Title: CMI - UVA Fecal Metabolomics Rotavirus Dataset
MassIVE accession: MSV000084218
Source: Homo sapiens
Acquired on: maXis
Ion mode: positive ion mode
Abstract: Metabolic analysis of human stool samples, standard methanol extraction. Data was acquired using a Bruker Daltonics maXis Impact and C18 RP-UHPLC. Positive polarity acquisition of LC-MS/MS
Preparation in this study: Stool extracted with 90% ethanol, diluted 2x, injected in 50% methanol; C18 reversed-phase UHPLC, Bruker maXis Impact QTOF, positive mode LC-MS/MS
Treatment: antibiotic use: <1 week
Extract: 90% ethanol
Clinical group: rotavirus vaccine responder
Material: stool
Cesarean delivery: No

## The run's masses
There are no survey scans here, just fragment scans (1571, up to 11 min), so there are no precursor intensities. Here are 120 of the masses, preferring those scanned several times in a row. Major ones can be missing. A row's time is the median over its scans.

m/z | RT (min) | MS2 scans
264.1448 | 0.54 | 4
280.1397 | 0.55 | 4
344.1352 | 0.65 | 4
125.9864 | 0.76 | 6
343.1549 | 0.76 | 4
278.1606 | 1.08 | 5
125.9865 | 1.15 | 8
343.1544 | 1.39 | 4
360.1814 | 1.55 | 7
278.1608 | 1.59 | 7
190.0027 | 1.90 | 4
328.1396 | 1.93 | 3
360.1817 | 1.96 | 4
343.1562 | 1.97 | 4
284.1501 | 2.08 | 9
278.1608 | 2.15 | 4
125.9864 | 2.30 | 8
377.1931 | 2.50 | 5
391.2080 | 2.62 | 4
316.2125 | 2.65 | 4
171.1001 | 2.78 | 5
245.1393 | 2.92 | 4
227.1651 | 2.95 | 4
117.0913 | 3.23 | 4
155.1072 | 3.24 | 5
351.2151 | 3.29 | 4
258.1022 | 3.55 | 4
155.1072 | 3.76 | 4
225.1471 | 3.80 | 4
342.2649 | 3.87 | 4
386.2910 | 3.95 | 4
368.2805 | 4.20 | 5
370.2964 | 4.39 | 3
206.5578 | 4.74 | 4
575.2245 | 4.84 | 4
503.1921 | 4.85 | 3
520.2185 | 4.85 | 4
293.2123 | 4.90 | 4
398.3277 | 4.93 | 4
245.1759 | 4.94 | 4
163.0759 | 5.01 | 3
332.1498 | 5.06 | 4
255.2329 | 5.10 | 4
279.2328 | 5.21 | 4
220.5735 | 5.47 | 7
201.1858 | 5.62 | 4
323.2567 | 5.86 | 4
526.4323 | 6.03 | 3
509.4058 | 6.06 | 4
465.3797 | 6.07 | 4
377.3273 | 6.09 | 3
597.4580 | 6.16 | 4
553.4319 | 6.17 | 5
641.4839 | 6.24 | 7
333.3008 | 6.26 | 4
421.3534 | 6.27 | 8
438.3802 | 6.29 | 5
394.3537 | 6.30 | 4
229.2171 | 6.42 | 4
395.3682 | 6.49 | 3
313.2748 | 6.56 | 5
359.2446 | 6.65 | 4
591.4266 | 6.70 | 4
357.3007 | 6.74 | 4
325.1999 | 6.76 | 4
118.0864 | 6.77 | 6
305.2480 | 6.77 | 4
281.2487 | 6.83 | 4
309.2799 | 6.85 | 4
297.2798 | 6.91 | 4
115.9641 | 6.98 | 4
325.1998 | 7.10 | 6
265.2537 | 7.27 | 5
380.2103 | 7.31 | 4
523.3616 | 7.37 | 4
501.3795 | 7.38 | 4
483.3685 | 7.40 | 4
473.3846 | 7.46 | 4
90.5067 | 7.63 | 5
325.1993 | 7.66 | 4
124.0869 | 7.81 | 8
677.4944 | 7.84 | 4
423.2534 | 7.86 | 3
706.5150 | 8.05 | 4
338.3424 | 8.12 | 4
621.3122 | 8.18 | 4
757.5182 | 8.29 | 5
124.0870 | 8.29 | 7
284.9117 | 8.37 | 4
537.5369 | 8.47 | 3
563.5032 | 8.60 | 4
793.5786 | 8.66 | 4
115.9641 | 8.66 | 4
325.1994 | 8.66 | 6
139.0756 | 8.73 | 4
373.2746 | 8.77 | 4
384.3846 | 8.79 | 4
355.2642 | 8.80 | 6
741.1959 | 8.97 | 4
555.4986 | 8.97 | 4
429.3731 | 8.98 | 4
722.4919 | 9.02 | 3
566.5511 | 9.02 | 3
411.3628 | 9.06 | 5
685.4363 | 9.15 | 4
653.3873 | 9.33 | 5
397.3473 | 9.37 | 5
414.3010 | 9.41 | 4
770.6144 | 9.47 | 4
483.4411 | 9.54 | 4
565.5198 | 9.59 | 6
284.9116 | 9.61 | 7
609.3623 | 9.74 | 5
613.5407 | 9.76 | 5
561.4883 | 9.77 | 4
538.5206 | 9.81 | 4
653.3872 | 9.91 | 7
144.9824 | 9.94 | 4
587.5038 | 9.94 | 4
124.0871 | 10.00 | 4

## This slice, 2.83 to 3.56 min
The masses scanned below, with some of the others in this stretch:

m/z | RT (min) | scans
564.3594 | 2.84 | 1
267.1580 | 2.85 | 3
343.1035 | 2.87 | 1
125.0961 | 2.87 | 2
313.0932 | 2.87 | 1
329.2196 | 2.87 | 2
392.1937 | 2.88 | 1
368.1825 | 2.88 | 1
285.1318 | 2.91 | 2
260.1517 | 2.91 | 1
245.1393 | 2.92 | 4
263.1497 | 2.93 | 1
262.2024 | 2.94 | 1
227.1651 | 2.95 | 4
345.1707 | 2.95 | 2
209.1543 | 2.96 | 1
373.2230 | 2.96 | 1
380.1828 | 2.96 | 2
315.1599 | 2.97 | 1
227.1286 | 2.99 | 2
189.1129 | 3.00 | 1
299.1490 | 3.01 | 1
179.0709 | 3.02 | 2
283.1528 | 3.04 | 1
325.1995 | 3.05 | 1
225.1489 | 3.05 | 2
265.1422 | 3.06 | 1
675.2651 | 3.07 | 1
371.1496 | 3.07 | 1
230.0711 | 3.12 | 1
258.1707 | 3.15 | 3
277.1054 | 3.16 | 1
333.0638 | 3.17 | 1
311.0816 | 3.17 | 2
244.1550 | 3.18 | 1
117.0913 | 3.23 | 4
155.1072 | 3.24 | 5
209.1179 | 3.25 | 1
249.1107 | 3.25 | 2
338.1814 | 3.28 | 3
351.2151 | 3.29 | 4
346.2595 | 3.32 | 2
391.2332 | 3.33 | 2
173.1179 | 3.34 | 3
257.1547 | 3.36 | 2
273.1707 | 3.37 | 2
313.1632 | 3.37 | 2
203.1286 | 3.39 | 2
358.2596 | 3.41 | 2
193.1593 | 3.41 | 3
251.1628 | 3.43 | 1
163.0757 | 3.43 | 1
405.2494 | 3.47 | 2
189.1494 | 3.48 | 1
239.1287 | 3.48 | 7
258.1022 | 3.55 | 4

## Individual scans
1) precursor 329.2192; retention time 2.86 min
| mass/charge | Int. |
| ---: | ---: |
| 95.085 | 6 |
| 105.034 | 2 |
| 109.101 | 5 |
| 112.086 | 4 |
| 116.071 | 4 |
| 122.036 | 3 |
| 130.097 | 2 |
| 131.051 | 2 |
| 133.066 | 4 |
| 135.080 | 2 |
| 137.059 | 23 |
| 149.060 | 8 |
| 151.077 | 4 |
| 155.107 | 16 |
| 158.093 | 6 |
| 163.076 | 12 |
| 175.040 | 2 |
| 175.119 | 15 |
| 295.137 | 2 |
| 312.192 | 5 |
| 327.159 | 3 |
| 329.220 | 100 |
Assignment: C15H29N4O4+; most likely C15H28N4O4 as [M+H]+. No structure assigned. Likely class: Carboxylic acids and derivatives.
Peaks:
m/z 95.085 C7H11+
m/z 105.034 C7H5O+
m/z 109.101 C8H13+
m/z 112.086 C5H10N3+
m/z 116.071 C5H10NO2+
m/z 122.036 C7H6O2+•
m/z 130.097 C5H12N3O+
m/z 133.066 C9H9O+
m/z 135.080 C9H11O+
m/z 137.059 C8H9O2+
m/z 149.060 C9H9O2+
m/z 155.107 C9H15O2+
m/z 158.093 C6H12N3O2+
m/z 163.076 C10H11O2+
m/z 175.040 C10H7O3+
m/z 175.119 C6H15N4O2+
m/z 312.192 C15H26N3O4+ loss of NH3
m/z 329.220 C15H29N4O4+ precursor

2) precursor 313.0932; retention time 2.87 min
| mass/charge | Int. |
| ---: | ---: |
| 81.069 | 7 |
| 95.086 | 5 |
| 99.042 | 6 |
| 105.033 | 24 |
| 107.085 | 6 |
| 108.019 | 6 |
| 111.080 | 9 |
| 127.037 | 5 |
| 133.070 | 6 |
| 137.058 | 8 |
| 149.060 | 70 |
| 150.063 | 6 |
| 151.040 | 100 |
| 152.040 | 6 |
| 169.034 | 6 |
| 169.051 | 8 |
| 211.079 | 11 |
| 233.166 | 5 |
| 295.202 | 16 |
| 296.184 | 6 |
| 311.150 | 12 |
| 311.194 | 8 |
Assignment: C14H17O8+; most likely C14H16O8 as [M+H]+. No structure assigned.

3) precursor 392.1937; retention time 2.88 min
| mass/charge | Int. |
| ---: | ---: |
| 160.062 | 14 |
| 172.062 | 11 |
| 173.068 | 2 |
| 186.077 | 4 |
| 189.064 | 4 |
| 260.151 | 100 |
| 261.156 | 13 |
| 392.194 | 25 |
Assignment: C18H26N5O5+; most likely C18H25N5O5 as [M+H]+. No structure assigned. Likely class: Purine nucleosides.
Chance of each structure for C18H25N5O5 [M+H]+:
CCCCCC(O)c1cnc2c3ncn(C4OC(CO)C(O)C4O)c3ncn12 (in silico), p=0.19
CCCCCC(O)C#Cc1nc(N)c2ncn(C3OC(CO)C(O)C3O)c2n1, p=0.12
not listed, p=0.69
Peaks:
m/z 160.062 C7H6N5+
m/z 172.062 C8H6N5+
m/z 260.151 C13H18N5O+
m/z 392.194 C18H26N5O5+ precursor

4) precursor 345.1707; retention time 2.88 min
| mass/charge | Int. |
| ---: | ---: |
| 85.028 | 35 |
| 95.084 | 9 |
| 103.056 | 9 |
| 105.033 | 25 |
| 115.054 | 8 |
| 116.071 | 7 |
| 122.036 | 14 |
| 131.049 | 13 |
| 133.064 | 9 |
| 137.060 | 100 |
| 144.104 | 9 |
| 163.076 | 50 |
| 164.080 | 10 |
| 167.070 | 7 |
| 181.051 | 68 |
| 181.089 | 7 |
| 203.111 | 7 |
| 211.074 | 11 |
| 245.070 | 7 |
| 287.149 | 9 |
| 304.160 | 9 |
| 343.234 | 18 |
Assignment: The ion is C20H25O5+.
Peaks:
m/z 85.028 C4H5O2+
m/z 105.033 C7H5O+
m/z 115.054 C9H7+
m/z 122.036 C7H6O2+•
m/z 131.049 C9H7O+
m/z 137.060 C8H9O2+
m/z 163.076 C10H11O2+
m/z 167.070 C9H11O3+

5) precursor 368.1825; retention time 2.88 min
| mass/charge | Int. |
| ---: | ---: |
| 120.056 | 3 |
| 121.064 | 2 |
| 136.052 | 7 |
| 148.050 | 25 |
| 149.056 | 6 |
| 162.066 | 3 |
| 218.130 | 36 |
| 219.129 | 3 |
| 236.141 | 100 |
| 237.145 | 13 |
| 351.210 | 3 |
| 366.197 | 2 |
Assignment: C17H26N3O6+; most likely C17H25N3O6 as [M+H]+. No structure assigned. Likely class: Pyrimidine nucleosides.
Chance of each structure for C17H25N3O6 [M+H]+:
CCCCCC(O)c1cnc2ccn(C3OC(CO)C(O)C3O)c(=O)n12 (in silico), p=0.15
not listed, p=0.85
Peaks:
m/z 148.050 C7H6N3O+

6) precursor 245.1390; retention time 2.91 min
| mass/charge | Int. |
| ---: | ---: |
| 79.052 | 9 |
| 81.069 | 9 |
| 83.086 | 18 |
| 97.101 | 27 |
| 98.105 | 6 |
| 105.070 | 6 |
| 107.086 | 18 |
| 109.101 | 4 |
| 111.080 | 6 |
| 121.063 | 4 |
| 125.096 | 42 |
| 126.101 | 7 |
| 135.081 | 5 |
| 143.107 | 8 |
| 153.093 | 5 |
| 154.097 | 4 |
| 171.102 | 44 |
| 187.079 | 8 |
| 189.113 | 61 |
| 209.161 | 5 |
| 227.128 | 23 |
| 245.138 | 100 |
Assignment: The ion is C12H21O5+.
Peaks:
m/z 81.069 C6H9+
m/z 83.086 C6H11+
m/z 97.101 C7H13+
m/z 105.070 C8H9+
m/z 107.086 C8H11+
m/z 109.101 C8H13+
m/z 111.080 C7H11O+
m/z 125.096 C8H13O+
m/z 135.081 C9H11O+
m/z 143.107 C8H15O2+
m/z 171.102 C9H15O3+ loss of C3H6O2
m/z 189.113 C9H17O4+ loss of C3H4O
m/z 227.128 C12H19O4+ loss of H2O
m/z 245.138 C12H21O5+ precursor

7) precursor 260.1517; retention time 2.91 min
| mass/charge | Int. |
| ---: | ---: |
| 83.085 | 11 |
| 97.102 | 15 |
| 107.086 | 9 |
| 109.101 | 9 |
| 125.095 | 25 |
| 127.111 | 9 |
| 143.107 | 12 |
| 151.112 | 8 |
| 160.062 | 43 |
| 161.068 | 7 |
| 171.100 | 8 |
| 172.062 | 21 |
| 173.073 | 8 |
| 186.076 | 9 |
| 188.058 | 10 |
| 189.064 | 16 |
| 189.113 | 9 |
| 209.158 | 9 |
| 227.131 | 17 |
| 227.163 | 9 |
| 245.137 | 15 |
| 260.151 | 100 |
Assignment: The ion is C13H18N5O+. Likely class: Imidazopyrimidines.
Peaks:
m/z 83.085 C6H11+
m/z 97.102 C7H13+
m/z 107.086 C8H11+
m/z 109.101 C8H13+
m/z 151.112 C10H15O+
m/z 160.062 C7H6N5+
m/z 172.062 C8H6N5+ loss of C5H12O
m/z 188.058 C8H6N5O+ loss of C5H12
m/z 189.113 C10H13N4+ loss of C3H5NO
m/z 260.151 C13H18N5O+ precursor

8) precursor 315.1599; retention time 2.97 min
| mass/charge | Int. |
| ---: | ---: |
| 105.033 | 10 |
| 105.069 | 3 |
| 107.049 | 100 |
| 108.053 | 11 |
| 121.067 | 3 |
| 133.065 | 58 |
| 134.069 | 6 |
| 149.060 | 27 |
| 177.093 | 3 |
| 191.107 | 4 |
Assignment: [M+H]+ of C19H22O4. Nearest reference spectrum Platyphyllonol, O=C(CCc1ccc(O)cc1)CC(O)CCc1ccc(O)cc1; the fit is partial, so an isomer is as likely. Compound class: Diarylheptanoids.
Peaks:
m/z 105.069 C8H9+
m/z 107.049 C7H7O+
m/z 133.065 C9H9O+

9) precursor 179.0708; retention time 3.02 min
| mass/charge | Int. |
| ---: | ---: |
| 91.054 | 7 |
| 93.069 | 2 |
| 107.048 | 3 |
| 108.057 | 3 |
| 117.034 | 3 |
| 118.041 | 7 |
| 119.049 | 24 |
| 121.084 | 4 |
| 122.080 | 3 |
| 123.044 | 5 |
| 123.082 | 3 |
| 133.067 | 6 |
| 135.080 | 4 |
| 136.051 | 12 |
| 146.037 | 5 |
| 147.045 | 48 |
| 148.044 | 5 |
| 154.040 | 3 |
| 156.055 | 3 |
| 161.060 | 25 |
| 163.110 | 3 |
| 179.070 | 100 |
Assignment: Formula C10H10O3, ion [M+H]+. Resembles Coniferyl aldehyde (COc1cc(C=CC=O)ccc1O) but not peak for peak; possibly an isomer. Class: Phenols.
Peaks:
m/z 91.054 C7H7+ loss of C3H4O3
m/z 118.041 C8H6O+•
m/z 119.049 C8H7O+ loss of C2H4O2
m/z 123.044 C7H7O2+ loss of C3H4O
m/z 136.051 C8H8O2+•
m/z 147.045 C9H7O2+ loss of CH4O
m/z 161.060 C10H9O2+ loss of H2O
m/z 179.070 C10H11O3+ precursor

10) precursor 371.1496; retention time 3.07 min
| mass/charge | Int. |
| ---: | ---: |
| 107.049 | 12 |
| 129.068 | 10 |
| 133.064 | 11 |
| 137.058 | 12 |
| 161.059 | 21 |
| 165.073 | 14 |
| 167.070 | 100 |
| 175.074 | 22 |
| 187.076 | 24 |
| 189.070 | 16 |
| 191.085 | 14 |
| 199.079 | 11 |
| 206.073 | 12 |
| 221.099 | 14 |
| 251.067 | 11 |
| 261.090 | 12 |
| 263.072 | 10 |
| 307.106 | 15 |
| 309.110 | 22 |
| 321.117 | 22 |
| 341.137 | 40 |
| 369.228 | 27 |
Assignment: The ion is C21H23O6+.
Peaks:
m/z 107.049 C7H7O+
m/z 133.064 C9H9O+
m/z 161.059 C10H9O2+
m/z 167.070 C9H11O3+
m/z 187.076 C12H11O2+
m/z 189.070 C15H9+
m/z 191.085 C15H11+
m/z 206.073 C15H10O+•
m/z 261.090 C18H13O2+

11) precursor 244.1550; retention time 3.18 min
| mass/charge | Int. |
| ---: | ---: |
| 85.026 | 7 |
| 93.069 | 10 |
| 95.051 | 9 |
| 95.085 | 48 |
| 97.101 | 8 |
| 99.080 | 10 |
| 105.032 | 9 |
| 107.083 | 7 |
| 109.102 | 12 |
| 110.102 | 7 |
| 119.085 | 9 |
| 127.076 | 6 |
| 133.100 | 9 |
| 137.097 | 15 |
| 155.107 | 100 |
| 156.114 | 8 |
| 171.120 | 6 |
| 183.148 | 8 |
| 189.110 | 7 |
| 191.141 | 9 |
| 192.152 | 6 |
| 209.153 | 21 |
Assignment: The ion is C12H22NO4+.
Peaks:
m/z 93.069 C7H9+
m/z 95.085 C7H11+
m/z 97.101 C7H13+
m/z 99.080 C6H11O+
m/z 109.102 C8H13+
m/z 119.085 C9H11+
m/z 127.076 C7H11O2+
m/z 133.100 C10H13+
m/z 137.097 C9H13O+
m/z 155.107 C9H15O2+ loss of C3H7NO2

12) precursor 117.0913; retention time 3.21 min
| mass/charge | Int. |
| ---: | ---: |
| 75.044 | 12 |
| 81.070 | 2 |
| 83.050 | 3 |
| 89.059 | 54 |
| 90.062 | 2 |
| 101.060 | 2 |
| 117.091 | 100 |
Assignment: C6H13O2+; most likely C6H12O2 as [M+H]+. No structure assigned. Likely class: Fatty Acyls.
Chance of each structure for C6H12O2 [M+H]+:
hexanoate, CCCCCC(=O)O, p=0.37
4-Methylvaleric acid, CC(C)CCC(=O)O, p=0.07
2-Methylvaleric Acid, CCCC(C)C(=O)O, p=0.04
2,2-dimethylbutyric acid, CCC(C)(C)C(=O)O, p=0.03
2-ethylbutyric acid, CCC(CC)C(=O)O, p=0.03
not listed, p=0.46
Peaks:
m/z 75.044 C3H7O2+ loss of C3H6
m/z 81.070 C6H9+ loss of 2 H2O
m/z 83.050 C5H7O+
m/z 89.059 C4H9O2+ loss of C2H4
m/z 117.091 C6H13O2+ precursor

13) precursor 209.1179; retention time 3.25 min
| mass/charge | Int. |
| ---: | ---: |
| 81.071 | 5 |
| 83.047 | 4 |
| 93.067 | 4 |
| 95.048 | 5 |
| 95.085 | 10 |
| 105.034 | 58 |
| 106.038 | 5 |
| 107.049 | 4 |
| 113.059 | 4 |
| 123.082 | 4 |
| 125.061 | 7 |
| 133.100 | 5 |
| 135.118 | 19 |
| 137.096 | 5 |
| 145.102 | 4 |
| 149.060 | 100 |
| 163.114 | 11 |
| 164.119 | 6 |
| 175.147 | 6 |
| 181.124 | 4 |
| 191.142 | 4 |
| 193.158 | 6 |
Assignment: C12H17O3+; most likely C12H16O3 as [M+H]+. No structure assigned.
Peaks:
m/z 81.071 C6H9+
m/z 95.085 C7H11+
m/z 105.034 C7H5O+
m/z 133.100 C10H13+ loss of C2H4O3
m/z 135.118 C10H15+ loss of C2H2O3
m/z 137.096 C9H13O+ loss of C3H4O2
m/z 145.102 C11H13+ loss of CH2O2 + H2O
m/z 149.060 C9H9O2+ loss of C3H8O

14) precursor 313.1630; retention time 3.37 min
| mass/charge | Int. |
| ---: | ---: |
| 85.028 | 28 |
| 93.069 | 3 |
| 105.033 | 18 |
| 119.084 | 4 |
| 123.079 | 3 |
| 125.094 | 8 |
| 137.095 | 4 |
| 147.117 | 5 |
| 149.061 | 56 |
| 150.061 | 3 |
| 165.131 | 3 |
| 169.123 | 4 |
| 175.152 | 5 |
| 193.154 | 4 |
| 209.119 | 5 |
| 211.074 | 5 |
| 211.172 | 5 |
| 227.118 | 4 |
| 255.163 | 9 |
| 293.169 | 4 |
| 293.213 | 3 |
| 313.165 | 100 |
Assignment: Fragments with one fitting formula: 169.123 C10H17O2+, 147.117 C11H15+. No formula scored well. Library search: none.

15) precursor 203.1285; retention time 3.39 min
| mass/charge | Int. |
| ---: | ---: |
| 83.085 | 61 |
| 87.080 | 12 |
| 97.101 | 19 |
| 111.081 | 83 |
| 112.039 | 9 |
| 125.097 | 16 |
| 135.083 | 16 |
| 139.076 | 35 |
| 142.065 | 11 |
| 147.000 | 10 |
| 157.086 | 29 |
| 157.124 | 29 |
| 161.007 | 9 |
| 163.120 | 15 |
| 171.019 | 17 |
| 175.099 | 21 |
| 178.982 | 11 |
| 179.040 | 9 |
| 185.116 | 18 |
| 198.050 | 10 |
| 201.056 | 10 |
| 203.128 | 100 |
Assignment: The ion is C10H19O4+.
Peaks:
m/z 83.085 C6H11+
m/z 87.080 C5H11O+
m/z 97.101 C7H13+
m/z 111.081 C7H11O+ loss of C3H8O3
m/z 125.097 C8H13O+ loss of C2H6O3
m/z 139.076 C8H11O2+
m/z 157.086 C8H13O3+ loss of C2H6O
m/z 203.128 C10H19O4+ precursor

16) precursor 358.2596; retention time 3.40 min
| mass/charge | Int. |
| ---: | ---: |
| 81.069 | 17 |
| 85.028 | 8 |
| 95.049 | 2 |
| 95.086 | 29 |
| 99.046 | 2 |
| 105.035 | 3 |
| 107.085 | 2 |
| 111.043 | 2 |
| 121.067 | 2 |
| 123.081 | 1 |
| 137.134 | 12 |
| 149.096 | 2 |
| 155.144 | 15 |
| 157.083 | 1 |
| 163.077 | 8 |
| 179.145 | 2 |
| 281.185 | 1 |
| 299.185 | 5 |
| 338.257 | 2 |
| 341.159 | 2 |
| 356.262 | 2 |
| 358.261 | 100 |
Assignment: The ion is C19H36NO5+.
Peaks:
m/z 81.069 C6H9+
m/z 85.028 C4H5O2+
m/z 95.049 C6H7O+
m/z 95.086 C7H11+
m/z 107.085 C8H11+
m/z 123.081 C8H11O+
m/z 137.134 C10H17+
m/z 149.096 C10H13O+
m/z 155.144 C10H19O+
m/z 299.185 C16H27O5+ loss of C3H9N
m/z 358.261 C19H36NO5+ precursor

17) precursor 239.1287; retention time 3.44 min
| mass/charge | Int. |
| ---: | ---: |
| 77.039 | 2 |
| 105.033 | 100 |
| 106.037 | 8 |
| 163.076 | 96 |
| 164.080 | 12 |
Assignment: C13H19O4+; most likely C13H18O4 as [M+H]+. No structure assigned. Likely class: Benzene and substituted derivatives.
Peaks:
m/z 105.033 C7H5O+
m/z 163.076 C10H11O2+ loss of C3H8O2

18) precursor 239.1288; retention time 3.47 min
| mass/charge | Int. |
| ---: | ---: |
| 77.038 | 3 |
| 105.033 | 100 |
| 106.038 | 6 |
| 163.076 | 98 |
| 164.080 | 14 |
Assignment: C13H19O4+; most likely C13H18O4 as [M+H]+. No structure assigned. Likely class: Benzene and substituted derivatives.
Peaks:
m/z 105.033 C7H5O+
m/z 163.076 C10H11O2+ loss of C3H8O2

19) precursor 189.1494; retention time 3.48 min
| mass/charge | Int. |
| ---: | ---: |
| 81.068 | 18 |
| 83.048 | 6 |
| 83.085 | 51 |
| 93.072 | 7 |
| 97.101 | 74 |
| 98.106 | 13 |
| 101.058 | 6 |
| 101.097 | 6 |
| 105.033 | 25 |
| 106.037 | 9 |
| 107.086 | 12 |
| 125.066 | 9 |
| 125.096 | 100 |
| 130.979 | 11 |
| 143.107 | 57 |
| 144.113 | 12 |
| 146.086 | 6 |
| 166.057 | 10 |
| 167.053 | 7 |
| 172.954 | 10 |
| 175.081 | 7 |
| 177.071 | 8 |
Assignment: C10H21O3+; most likely C10H20O3 as [M+H]+. No structure assigned.
Chance of each structure for C10H20O3 [M+H]+:
r-ethyl-3-hydroxyoctanoate, CCCCCC(O)CC(=O)OCC, p=0.33
ethyl 5-hydroxyoctanoate, CCCC(O)CCCC(=O)OCC, p=0.06
not listed, p=0.61
Peaks:
m/z 83.085 C6H11+
m/z 97.101 C7H13+ loss of C3H8O3
m/z 101.097 C6H13O+ loss of C4H8O2
m/z 107.086 C8H11+
m/z 125.096 C8H13O+
m/z 143.107 C8H15O2+ loss of C2H6O

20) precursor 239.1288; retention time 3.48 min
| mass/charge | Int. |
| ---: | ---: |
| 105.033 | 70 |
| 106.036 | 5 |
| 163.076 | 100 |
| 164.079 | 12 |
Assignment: C13H19O4+; most likely C13H18O4 as [M+H]+. No structure assigned. Likely class: Benzene and substituted derivatives.
Peaks:
m/z 105.033 C7H5O+
m/z 163.076 C10H11O2+ loss of C3H8O2

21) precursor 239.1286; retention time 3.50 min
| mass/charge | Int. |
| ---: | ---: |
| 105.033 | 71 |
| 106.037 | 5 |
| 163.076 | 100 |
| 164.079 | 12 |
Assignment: C13H19O4+; most likely C13H18O4 as [M+H]+. No structure assigned. Likely class: Benzene and substituted derivatives.
Peaks:
m/z 105.033 C7H5O+
m/z 163.076 C10H11O2+ loss of C3H8O2

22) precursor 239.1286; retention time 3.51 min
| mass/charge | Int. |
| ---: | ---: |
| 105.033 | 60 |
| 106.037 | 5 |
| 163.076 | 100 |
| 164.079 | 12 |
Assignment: C13H19O4+; most likely C13H18O4 as [M+H]+. No structure assigned. Likely class: Benzene and substituted derivatives.
Peaks:
m/z 105.033 C7H5O+
m/z 163.076 C10H11O2+ loss of C3H8O2

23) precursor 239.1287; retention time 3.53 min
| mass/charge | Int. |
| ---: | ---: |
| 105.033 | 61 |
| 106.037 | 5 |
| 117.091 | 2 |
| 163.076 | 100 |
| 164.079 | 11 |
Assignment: C13H19O4+; most likely C13H18O4 as [M+H]+. No structure assigned. Likely class: Benzene and substituted derivatives.
Peaks:
m/z 105.033 C7H5O+
m/z 163.076 C10H11O2+ loss of C3H8O2

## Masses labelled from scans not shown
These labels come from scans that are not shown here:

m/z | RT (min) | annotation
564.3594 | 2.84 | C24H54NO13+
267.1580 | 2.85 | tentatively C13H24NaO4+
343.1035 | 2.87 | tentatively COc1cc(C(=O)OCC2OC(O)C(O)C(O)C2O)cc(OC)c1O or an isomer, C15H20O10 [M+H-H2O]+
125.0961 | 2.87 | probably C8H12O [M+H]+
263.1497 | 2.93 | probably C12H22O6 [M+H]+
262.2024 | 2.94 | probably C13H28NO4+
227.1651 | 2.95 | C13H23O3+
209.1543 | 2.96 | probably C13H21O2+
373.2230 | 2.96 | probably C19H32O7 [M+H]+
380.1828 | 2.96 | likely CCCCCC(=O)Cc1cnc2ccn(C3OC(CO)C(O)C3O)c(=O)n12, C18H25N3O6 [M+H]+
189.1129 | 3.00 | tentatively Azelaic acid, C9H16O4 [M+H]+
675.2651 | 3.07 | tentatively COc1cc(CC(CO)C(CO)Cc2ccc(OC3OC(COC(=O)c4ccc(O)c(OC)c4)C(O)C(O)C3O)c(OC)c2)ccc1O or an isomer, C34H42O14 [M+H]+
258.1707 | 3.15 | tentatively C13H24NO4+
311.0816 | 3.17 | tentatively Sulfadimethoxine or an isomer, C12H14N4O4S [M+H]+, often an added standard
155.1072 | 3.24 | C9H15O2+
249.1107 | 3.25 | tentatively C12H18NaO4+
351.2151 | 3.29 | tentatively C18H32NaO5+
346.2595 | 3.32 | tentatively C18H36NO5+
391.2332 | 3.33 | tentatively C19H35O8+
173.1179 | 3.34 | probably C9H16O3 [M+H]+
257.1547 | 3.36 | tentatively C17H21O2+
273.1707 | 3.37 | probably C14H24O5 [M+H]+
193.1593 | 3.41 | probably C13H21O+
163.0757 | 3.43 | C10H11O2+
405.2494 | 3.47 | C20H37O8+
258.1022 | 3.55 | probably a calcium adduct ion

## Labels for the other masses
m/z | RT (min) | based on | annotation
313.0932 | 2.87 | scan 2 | probably C14H16O8 [M+H]+
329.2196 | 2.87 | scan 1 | probably C15H28N4O4 [M+H]+
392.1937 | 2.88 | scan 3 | probably C18H25N5O5 [M+H]+
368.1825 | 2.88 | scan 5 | probably C17H25N3O6 [M+H]+
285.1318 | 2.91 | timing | probably [M+Na]+ of the molecule that gives 263.1497 (C12H22O6)
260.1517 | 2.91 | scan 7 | C13H18N5O+
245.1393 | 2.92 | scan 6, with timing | probably [M+H-H2O]+ of the molecule that gives 263.1497 (C12H22O6)
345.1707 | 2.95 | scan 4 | C20H25O5+
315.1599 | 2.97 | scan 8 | tentatively Platyphyllonol or an isomer, C19H22O4 [M+H]+
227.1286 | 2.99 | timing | probably [M+H-2H2O]+ of the molecule that gives 263.1497 (C12H22O6)
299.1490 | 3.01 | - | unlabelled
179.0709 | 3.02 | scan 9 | tentatively Coniferyl aldehyde or an isomer, C10H10O3 [M+H]+
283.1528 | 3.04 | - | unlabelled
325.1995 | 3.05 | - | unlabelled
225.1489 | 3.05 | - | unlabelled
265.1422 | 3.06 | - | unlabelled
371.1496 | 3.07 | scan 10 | C21H23O6+
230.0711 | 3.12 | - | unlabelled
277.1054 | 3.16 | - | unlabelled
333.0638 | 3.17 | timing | probably [M+Na]+ of the molecule that gives 311.0816 (tentatively Sulfadimethoxine or an isomer), often an added standard
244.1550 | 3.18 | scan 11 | C12H22NO4+
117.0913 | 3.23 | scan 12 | probably C6H12O2 [M+H]+
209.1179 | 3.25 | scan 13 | probably C12H16O3 [M+H]+
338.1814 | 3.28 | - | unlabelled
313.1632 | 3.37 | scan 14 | unlabelled
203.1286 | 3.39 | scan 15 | C10H19O4+
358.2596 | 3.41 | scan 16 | C19H36NO5+
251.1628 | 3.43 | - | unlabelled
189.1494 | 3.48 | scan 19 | probably C10H20O3 [M+H]+
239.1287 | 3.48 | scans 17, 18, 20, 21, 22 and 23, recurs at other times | probably C13H18O4 [M+H]+ (perhaps background, or a peak's tail)

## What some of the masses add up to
- At 2.93 min, 4 masses probably come from one molecule, C12H22O6: 263.1497 [M+H]+, 285.1318 [M+Na]+, 245.1393 [M+H-H2O]+ and 227.1286 [M+H-2H2O]+.
- At 3.17 min, 2 masses probably come from one molecule, tentatively Sulfadimethoxine or an isomer (C12H14N4O4S), often an added standard: 311.0816 [M+H]+ and 333.0638 [M+Na]+.